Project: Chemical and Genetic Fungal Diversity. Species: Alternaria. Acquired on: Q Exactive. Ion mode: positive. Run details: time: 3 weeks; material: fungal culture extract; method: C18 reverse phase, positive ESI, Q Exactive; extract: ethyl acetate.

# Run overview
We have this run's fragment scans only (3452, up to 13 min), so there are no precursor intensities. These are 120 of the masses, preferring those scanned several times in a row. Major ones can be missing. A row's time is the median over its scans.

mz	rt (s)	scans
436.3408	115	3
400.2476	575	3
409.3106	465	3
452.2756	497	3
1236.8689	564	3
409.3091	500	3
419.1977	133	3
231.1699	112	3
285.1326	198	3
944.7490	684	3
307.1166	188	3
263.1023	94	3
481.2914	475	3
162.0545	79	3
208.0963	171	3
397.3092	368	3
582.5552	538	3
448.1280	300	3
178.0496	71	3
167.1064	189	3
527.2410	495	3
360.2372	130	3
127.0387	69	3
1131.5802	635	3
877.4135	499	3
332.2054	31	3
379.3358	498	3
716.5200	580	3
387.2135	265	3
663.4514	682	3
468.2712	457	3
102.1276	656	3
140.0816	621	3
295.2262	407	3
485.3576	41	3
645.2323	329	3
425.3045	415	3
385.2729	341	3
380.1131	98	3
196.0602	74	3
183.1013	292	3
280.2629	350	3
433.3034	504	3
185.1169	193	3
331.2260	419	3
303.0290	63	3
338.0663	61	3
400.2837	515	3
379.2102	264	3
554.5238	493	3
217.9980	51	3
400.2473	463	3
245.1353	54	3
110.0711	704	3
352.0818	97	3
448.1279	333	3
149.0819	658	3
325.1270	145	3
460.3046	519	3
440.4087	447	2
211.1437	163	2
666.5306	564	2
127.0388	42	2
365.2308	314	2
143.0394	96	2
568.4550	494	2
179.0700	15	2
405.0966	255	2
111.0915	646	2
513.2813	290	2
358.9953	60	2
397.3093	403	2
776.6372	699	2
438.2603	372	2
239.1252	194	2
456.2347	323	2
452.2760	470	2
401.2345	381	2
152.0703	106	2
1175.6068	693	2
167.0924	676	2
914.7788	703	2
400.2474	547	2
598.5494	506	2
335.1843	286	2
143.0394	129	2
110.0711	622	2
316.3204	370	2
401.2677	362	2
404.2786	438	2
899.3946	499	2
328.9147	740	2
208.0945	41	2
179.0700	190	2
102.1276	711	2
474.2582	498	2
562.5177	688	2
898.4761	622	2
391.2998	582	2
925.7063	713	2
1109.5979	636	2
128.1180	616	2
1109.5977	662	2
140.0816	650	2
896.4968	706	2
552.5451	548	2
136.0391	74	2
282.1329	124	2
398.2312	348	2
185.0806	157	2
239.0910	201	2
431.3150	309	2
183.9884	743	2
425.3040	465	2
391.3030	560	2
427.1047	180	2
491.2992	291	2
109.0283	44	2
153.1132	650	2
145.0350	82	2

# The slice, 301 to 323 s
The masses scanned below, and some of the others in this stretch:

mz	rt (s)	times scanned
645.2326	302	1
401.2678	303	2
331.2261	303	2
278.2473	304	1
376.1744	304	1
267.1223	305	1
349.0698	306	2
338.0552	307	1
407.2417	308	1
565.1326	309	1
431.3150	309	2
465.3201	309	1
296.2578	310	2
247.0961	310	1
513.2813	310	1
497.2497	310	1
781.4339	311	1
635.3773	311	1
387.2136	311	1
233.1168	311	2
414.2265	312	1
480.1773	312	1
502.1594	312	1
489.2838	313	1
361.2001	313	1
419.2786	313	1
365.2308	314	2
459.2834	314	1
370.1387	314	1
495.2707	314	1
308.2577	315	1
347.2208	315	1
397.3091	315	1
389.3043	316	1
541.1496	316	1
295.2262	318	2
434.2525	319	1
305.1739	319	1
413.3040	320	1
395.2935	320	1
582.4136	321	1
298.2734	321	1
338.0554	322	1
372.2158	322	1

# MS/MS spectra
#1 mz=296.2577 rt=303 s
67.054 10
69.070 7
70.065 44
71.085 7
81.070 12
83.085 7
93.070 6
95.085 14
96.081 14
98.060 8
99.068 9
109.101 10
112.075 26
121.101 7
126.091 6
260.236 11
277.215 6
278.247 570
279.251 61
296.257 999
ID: Composition C18H34NO2+; not identified further. Estimated probability 1.00.
Assigned peaks: m/z 70.065 C4H8N+; m/z 112.075 C6H10NO+; m/z 278.247 C18H32NO+ (loss of H2O); m/z 296.257 C18H34NO2+ (precursor)

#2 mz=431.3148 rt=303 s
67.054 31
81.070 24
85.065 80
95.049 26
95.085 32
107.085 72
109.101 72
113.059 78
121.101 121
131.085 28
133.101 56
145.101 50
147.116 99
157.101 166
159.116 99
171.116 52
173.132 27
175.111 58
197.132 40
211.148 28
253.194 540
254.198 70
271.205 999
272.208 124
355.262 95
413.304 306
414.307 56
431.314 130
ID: Composition C27H43O4+; not identified further. Estimated probability 1.00. Likely class: Steroids and steroid derivatives.
Assigned peaks: m/z 85.065 C5H9O+; m/z 107.085 C8H11+; m/z 109.101 C8H13+; m/z 113.059 C6H9O2+; m/z 133.101 C10H13+; m/z 145.101 C11H13+; m/z 147.116 C11H15+; m/z 157.101 C12H13+; m/z 159.116 C12H15+; m/z 171.116 C13H15+; m/z 175.111 C12H15O+; m/z 197.132 C15H17+; m/z 253.194 C19H25+; m/z 271.205 C19H27O+; m/z 355.262 C24H35O2+ (loss of C3H8O2); m/z 413.304 C27H41O3+ (loss of H2O); m/z 431.314 C27H43O4+ (precursor)

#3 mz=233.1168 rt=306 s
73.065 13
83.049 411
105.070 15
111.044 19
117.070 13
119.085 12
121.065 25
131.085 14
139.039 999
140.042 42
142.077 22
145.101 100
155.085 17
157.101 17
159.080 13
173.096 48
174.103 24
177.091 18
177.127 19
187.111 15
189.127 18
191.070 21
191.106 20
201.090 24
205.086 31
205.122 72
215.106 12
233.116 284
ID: Composition C14H17O3+; not identified further. Estimated probability 1.00.
Assigned peaks: m/z 83.049 C5H7O+; m/z 139.039 C7H7O3+ (loss of C7H10); m/z 145.101 C11H13+ (loss of C3H4O3); m/z 173.096 C12H13O+ (loss of C2H4O2); m/z 205.122 C13H17O2+ (loss of CO); m/z 233.116 C14H17O3+ (precursor)

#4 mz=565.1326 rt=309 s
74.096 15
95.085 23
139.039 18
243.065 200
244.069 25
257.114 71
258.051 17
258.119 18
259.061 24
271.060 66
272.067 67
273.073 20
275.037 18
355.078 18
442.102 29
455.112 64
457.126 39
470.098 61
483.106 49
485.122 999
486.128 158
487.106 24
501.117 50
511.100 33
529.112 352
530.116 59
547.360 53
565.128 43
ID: C29H25O12+; most likely C29H24O12 as [M+H]+. No structure assigned. Estimated probability 0.99.
Possible structures for C29H24O12 [M+H]+ (probability): COc1cc(O)c(C(=O)O)c(-c2c(C)cc(O)c(O)c2-c2c(O)c(O)cc(C)c2-c2cc(O)cc(O)c2C(=O)O)c1 (in silico), p=0.13; none of these, p=0.87
Assigned peaks: m/z 243.065 C14H11O4+; m/z 271.060 C15H11O5+; m/z 455.112 C27H19O7+; m/z 483.106 C28H19O8+; m/z 485.122 C28H21O8+ (loss of CH4O4); m/z 501.117 C28H21O9+ (loss of CH2O2 + H2O); m/z 529.112 C29H21O10+ (loss of 2 H2O); m/z 565.128 C29H25O12+ (precursor)

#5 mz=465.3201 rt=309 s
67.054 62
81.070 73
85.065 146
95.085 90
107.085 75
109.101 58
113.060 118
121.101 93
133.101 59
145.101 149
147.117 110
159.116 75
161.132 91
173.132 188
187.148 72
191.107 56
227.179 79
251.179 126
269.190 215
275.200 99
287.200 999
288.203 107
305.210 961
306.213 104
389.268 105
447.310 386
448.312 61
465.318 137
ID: Composition C27H45O6+; not identified further. Estimated probability 1.00. Likely class: Steroids and steroid derivatives.
Assigned peaks: m/z 67.054 C5H7+; m/z 81.070 C6H9+; m/z 85.065 C5H9O+; m/z 95.085 C7H11+; m/z 107.085 C8H11+; m/z 109.101 C8H13+; m/z 113.060 C6H9O2+; m/z 133.101 C10H13+; m/z 145.101 C11H13+; m/z 147.117 C11H15+; m/z 159.116 C12H15+; m/z 161.132 C12H17+; m/z 173.132 C13H17+; m/z 187.148 C14H19+; m/z 191.107 C12H15O2+; m/z 227.179 C17H23+; m/z 251.179 C19H23+; m/z 275.200 C18H27O2+; m/z 287.200 C19H27O2+; m/z 305.210 C19H29O3+; m/z 389.268 C24H37O4+ (loss of C3H8O2); m/z 447.310 C27H43O5+ (loss of H2O); m/z 465.318 C27H45O6+ (precursor)

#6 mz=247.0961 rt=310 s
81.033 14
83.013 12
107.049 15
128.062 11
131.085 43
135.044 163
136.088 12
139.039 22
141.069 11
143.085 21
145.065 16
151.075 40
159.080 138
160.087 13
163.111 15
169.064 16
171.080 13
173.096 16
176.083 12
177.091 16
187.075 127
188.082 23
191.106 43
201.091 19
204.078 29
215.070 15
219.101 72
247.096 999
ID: Composition C14H15O4+; not identified further. Estimated probability 1.00.
Assigned peaks: m/z 81.033 C5H5O+; m/z 83.013 C4H3O2+; m/z 107.049 C7H7O+; m/z 131.085 C10H11+; m/z 135.044 C8H7O2+; m/z 139.039 C7H7O3+; m/z 141.069 C11H9+; m/z 143.085 C11H11+; m/z 145.065 C10H9O+; m/z 151.075 C9H11O2+ (loss of C5H4O2); m/z 159.080 C11H11O+ (loss of C3H4O3); m/z 163.111 C11H15O+ (loss of C3O3); m/z 169.064 C12H9O+ (loss of C2H6O3); m/z 171.080 C12H11O+ (loss of C2H4O3); m/z 173.096 C12H13O+ (loss of C2H2O3); m/z 177.091 C11H13O2+ (loss of C3H2O2); m/z 187.075 C12H11O2+ (loss of C2H4O2); m/z 188.082 C12H12O2+•; m/z 191.106 C12H15O2+ (loss of C2O2); m/z 201.091 C13H13O2+ (loss of CH2O2); m/z 204.078 C12H12O3+•; m/z 215.070 C13H11O3+ (loss of CH4O); m/z 219.101 C13H15O3+ (loss of CO); m/z 247.096 C14H15O4+ (precursor)

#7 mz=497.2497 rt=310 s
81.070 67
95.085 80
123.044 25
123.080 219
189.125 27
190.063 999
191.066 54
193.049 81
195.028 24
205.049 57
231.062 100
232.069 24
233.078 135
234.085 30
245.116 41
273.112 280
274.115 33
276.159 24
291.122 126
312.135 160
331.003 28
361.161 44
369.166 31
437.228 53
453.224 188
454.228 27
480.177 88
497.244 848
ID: Fragments with one fitting formula: 123.080 C8H11O+, 95.085 C7H11+, 81.070 C6H9+. Ranked ion formulas (unconfirmed): C27H38NaO7+, score 0.30. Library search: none.

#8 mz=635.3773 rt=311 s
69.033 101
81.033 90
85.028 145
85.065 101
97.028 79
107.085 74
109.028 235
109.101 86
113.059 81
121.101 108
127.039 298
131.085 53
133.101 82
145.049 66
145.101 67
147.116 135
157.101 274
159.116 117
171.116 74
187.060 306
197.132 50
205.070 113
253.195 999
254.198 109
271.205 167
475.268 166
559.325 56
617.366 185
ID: Composition C35H55O10+; not identified further. Estimated probability 0.98. Likely class: Steroids and steroid derivatives.
Assigned peaks: m/z 69.033 C4H5O+; m/z 81.033 C5H5O+; m/z 85.028 C4H5O2+; m/z 85.065 C5H9O+; m/z 97.028 C5H5O2+; m/z 107.085 C8H11+; m/z 109.028 C6H5O2+; m/z 109.101 C8H13+; m/z 113.059 C6H9O2+; m/z 127.039 C6H7O3+; m/z 131.085 C10H11+; m/z 133.101 C10H13+; m/z 145.049 C6H9O4+; m/z 145.101 C11H13+; m/z 147.116 C11H15+; m/z 157.101 C12H13+; m/z 159.116 C12H15+; m/z 171.116 C13H15+; m/z 187.060 C8H11O5+; m/z 197.132 C15H17+; m/z 205.070 C8H13O6+; m/z 253.195 C19H25+; m/z 271.205 C19H27O+; m/z 475.268 C27H39O7+; m/z 559.325 C32H47O8+ (loss of C3H8O2); m/z 617.366 C35H53O9+ (loss of H2O)

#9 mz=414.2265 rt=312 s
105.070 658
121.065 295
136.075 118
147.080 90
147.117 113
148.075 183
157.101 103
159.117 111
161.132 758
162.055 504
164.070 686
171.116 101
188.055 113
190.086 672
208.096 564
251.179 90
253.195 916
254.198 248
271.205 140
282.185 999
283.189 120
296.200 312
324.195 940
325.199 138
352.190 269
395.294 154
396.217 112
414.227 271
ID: Composition C24H32NO5+; not identified further. Estimated probability 0.95.
Assigned peaks: m/z 105.070 C8H9+; m/z 121.065 C8H9O+; m/z 136.075 C8H10NO+; m/z 147.080 C10H11O+; m/z 147.117 C11H15+; m/z 148.075 C9H10NO+; m/z 157.101 C12H13+; m/z 159.117 C12H15+; m/z 161.132 C12H17+; m/z 162.055 C9H8NO2+; m/z 164.070 C9H10NO2+; m/z 171.116 C13H15+; m/z 188.055 C7H10NO5+; m/z 190.086 C11H12NO2+; m/z 208.096 C11H14NO3+; m/z 251.179 C19H23+; m/z 253.195 C19H25+; m/z 271.205 C19H27O+; m/z 282.185 C19H24NO+; m/z 296.200 C20H26NO+; m/z 324.195 C21H26NO2+ (loss of C3H6O3); m/z 352.190 C22H26NO3+ (loss of C2H6O2); m/z 396.217 C24H30NO4+ (loss of H2O); m/z 414.227 C24H32NO5+ (precursor)

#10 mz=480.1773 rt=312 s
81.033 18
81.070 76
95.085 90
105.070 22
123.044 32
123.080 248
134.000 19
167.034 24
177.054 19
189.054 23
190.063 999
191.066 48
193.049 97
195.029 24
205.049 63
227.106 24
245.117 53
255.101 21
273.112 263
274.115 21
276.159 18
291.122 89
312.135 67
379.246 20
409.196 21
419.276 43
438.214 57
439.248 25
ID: Fragments with one fitting formula: 123.080 C8H11O+, 95.085 C7H11+, 81.070 C6H9+. Ranked ion formulas (unconfirmed): C23H31NO8P+, score 0.20. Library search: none.

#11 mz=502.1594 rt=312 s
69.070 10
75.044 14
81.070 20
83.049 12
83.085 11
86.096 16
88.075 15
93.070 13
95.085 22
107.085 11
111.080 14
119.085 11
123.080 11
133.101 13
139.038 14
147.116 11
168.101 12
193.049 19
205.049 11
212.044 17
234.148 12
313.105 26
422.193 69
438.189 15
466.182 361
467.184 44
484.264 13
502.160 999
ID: Ion formula probably C24H30ClNNaO7+. Estimated probability 0.59.
Assigned peaks: m/z 81.070 C6H9+; m/z 86.096 C5H12N+; m/z 88.075 C4H10NO+; m/z 95.085 C7H11+; m/z 111.080 C7H11O+; m/z 193.049 C10H9O4+; m/z 212.044 C8H12ClNNaO2+; m/z 422.193 C23H29NNaO5+ (loss of CHClO2); m/z 438.189 C23H29NNaO6+ (loss of CHClO); m/z 466.182 C24H29NNaO7+ (loss of HCl); m/z 502.160 C24H30ClNNaO7+ (precursor)

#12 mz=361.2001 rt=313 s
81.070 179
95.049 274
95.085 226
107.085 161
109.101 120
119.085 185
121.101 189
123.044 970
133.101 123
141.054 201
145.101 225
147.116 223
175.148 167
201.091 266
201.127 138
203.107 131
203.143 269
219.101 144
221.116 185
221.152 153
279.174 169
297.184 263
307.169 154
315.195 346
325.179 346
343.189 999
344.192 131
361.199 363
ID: Composition C21H29O5+; not identified further. Estimated probability 1.00. Likely class: Prenol lipids.
Assigned peaks: m/z 81.070 C6H9+; m/z 95.049 C6H7O+; m/z 95.085 C7H11+; m/z 107.085 C8H11+; m/z 109.101 C8H13+; m/z 119.085 C9H11+; m/z 123.044 C7H7O2+; m/z 133.101 C10H13+; m/z 141.054 C7H9O3+; m/z 145.101 C11H13+; m/z 147.116 C11H15+; m/z 175.148 C13H19+; m/z 201.091 C13H13O2+; m/z 201.127 C14H17O+; m/z 203.107 C13H15O2+; m/z 203.143 C14H19O+; m/z 219.101 C13H15O3+; m/z 221.116 C13H17O3+; m/z 221.152 C14H21O2+; m/z 279.174 C20H23O+; m/z 297.184 C20H25O2+ (loss of CH2O2 + H2O); m/z 307.169 C21H23O2+ (loss of 3 H2O); m/z 315.195 C20H27O3+ (loss of CH2O2); m/z 325.179 C21H25O3+ (loss of 2 H2O); m/z 343.189 C21H27O4+ (loss of H2O); m/z 361.199 C21H29O5+ (precursor)

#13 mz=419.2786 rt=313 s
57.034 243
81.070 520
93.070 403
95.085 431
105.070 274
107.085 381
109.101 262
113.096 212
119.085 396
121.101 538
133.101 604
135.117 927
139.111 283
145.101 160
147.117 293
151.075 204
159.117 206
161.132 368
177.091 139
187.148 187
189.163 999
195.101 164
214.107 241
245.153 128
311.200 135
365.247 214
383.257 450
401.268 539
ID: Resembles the [M+H-H2O]+ spectrum of terpestacin (CC1=CCC2(C)C(=O)C(O)=C(C(C)CO)C2CC=C(C)C(O)CCC(C)=CCC1, m/z 385.2737); the precursor differs by +H2O2. Ion formula C25H39O5+. The formula is firmer than the structure.
Assigned peaks: m/z 81.070 C6H9+; m/z 93.070 C7H9+; m/z 95.085 C7H11+; m/z 105.070 C8H9+; m/z 107.085 C8H11+; m/z 109.101 C8H13+; m/z 119.085 C9H11+; m/z 133.101 C10H13+; m/z 135.117 C10H15+; m/z 145.101 C11H13+; m/z 147.117 C11H15+; m/z 151.075 C9H11O2+; m/z 159.117 C12H15+; m/z 161.132 C12H17+; m/z 187.148 C14H19+; m/z 189.163 C14H21+; m/z 383.257 C25H35O3+ (loss of 2 H2O); m/z 401.268 C25H37O4+ (loss of H2O)

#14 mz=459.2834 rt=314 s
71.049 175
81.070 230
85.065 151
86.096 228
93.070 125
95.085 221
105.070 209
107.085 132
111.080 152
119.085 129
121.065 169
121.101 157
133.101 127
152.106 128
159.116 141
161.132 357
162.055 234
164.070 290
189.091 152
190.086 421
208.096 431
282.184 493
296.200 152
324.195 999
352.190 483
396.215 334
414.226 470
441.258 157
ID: Ion formula probably C26H39N2O5+. Estimated probability 0.77.
Assigned peaks: m/z 71.049 C4H7O+; m/z 81.070 C6H9+; m/z 85.065 C5H9O+; m/z 86.096 C5H12N+; m/z 93.070 C7H9+; m/z 95.085 C7H11+; m/z 105.070 C8H9+; m/z 107.085 C8H11+; m/z 111.080 C7H11O+; m/z 119.085 C9H11+; m/z 121.065 C8H9O+; m/z 133.101 C10H13+; m/z 152.106 C9H14NO+; m/z 159.116 C12H15+; m/z 161.132 C12H17+; m/z 162.055 C9H8NO2+; m/z 164.070 C9H10NO2+; m/z 189.091 C12H13O2+; m/z 190.086 C11H12NO2+; m/z 208.096 C11H14NO3+; m/z 282.184 C19H24NO+; m/z 296.200 C20H26NO+; m/z 324.195 C21H26NO2+; m/z 396.215 C24H30NO4+; m/z 414.226 C24H32NO5+ (loss of C2H7N)

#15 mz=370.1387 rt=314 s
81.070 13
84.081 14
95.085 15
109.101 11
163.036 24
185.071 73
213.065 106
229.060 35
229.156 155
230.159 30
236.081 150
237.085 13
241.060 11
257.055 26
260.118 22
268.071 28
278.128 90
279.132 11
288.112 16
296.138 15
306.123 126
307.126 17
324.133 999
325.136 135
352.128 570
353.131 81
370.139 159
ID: C19H20N3O5+; most likely C19H19N3O5 as [M+H]+. No structure assigned. Estimated probability 1.00.
Assigned peaks: m/z 185.071 C11H9N2O+; m/z 213.065 C12H9N2O2+; m/z 236.081 C14H10N3O+; m/z 278.128 C17H16N3O+ (loss of C2H4O4); m/z 306.123 C18H16N3O2+ (loss of CH2O2 + H2O); m/z 324.133 C18H18N3O3+ (loss of CH2O2); m/z 352.128 C19H18N3O4+ (loss of H2O); m/z 370.139 C19H20N3O5+ (precursor)

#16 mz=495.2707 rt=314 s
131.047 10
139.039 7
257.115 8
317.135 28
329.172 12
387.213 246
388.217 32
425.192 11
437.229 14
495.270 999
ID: C28H40NaO6+; most likely C28H40O6 as [M+Na]+. No structure assigned. Estimated probability 0.98.
Assigned peaks: m/z 317.135 C16H22NaO5+; m/z 329.172 C18H26NaO4+; m/z 387.213 C21H32NaO5+; m/z 425.192 C23H30NaO6+ (loss of C5H10); m/z 437.229 C25H34NaO5+ (loss of C3H6O); m/z 495.270 C28H40NaO6+ (precursor)

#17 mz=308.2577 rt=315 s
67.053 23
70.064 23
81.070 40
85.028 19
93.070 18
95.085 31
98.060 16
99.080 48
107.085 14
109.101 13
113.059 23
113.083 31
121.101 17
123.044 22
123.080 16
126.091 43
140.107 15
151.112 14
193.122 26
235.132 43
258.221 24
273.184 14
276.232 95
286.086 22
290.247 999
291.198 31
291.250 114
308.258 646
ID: C19H34NO2+; most likely C19H33NO2 as [M+H]+. No structure assigned. Estimated probability 0.85.
Possible structures for C19H33NO2 [M+H]+ (probability): Pumiliotoxin A, CCC(O)C(C)=CCC(C)C=C1CN2CCCC2C(C)(O)C1, p=0.12; CCC=C(C)C(O)CC(C)C=C1CN2CCCC2C(C)(O)C1, p=0.04; none of these, p=0.84
Assigned peaks: m/z 81.070 C6H9+; m/z 99.080 C6H11O+; m/z 126.091 C7H12NO+; m/z 276.232 C18H30NO+ (loss of CH4O); m/z 290.247 C19H32NO+ (loss of H2O); m/z 308.258 C19H34NO2+ (precursor)

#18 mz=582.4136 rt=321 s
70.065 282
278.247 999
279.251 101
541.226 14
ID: Ion formula probably C36H56NO5+. Estimated probability 0.50.
Possible structures for C36H55NO5 [M+H]+ (probability): COC(=O)C1(C)CCC2(C)CCC3(C)C(=CC(=O)C4C5(C)CCC(OC(=O)C6CCCN6)C(C)(C)C5CCC43C)C2C1, p=0.10; none of these, p=0.90
Assigned peaks: m/z 70.065 C4H8N+; m/z 278.247 C18H32NO+

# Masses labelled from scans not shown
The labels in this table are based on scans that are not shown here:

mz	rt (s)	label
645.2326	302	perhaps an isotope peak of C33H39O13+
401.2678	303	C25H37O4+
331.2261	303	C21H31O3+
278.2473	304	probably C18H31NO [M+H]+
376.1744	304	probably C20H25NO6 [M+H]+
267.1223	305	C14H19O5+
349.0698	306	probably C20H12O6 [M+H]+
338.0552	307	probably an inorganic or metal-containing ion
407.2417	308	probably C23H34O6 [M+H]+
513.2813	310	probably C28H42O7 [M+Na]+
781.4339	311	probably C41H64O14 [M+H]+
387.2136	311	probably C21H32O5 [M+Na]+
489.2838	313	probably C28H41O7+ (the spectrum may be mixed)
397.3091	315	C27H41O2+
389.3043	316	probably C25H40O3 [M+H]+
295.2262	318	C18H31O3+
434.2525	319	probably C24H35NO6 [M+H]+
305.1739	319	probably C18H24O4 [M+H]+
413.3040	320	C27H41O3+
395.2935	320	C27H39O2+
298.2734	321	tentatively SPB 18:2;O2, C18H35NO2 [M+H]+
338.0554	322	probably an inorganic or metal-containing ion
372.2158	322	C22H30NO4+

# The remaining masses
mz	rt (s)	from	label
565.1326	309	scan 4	probably C29H24O12 [M+H]+
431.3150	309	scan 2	C27H43O4+
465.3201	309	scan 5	C27H45O6+
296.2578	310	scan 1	C18H34NO2+
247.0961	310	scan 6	C14H15O4+
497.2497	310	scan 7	unassigned
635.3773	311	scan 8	C35H55O10+
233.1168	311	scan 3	C14H17O3+
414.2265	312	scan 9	C24H32NO5+
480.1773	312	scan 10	unassigned
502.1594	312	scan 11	tentatively C24H30ClNNaO7+
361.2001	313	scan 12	C21H29O5+
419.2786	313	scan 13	C25H39O5+
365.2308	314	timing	probably [M+H]+ of the molecule that gives 387.2136 (C21H32O5)
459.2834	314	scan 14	tentatively C26H39N2O5+
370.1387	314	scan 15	probably C19H19N3O5 [M+H]+
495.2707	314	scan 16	probably C28H40O6 [M+Na]+
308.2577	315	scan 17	probably C19H33NO2 [M+H]+
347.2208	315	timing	probably [M+H-H2O]+ of the molecule that gives 387.2136 (C21H32O5)
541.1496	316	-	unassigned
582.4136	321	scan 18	tentatively C36H56NO5+

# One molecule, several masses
- At 311 s, 3 masses probably come from one molecule, C21H32O5: 387.2136 [M+Na]+, 365.2308 [M+H]+ and 347.2208 [M+H-H2O]+.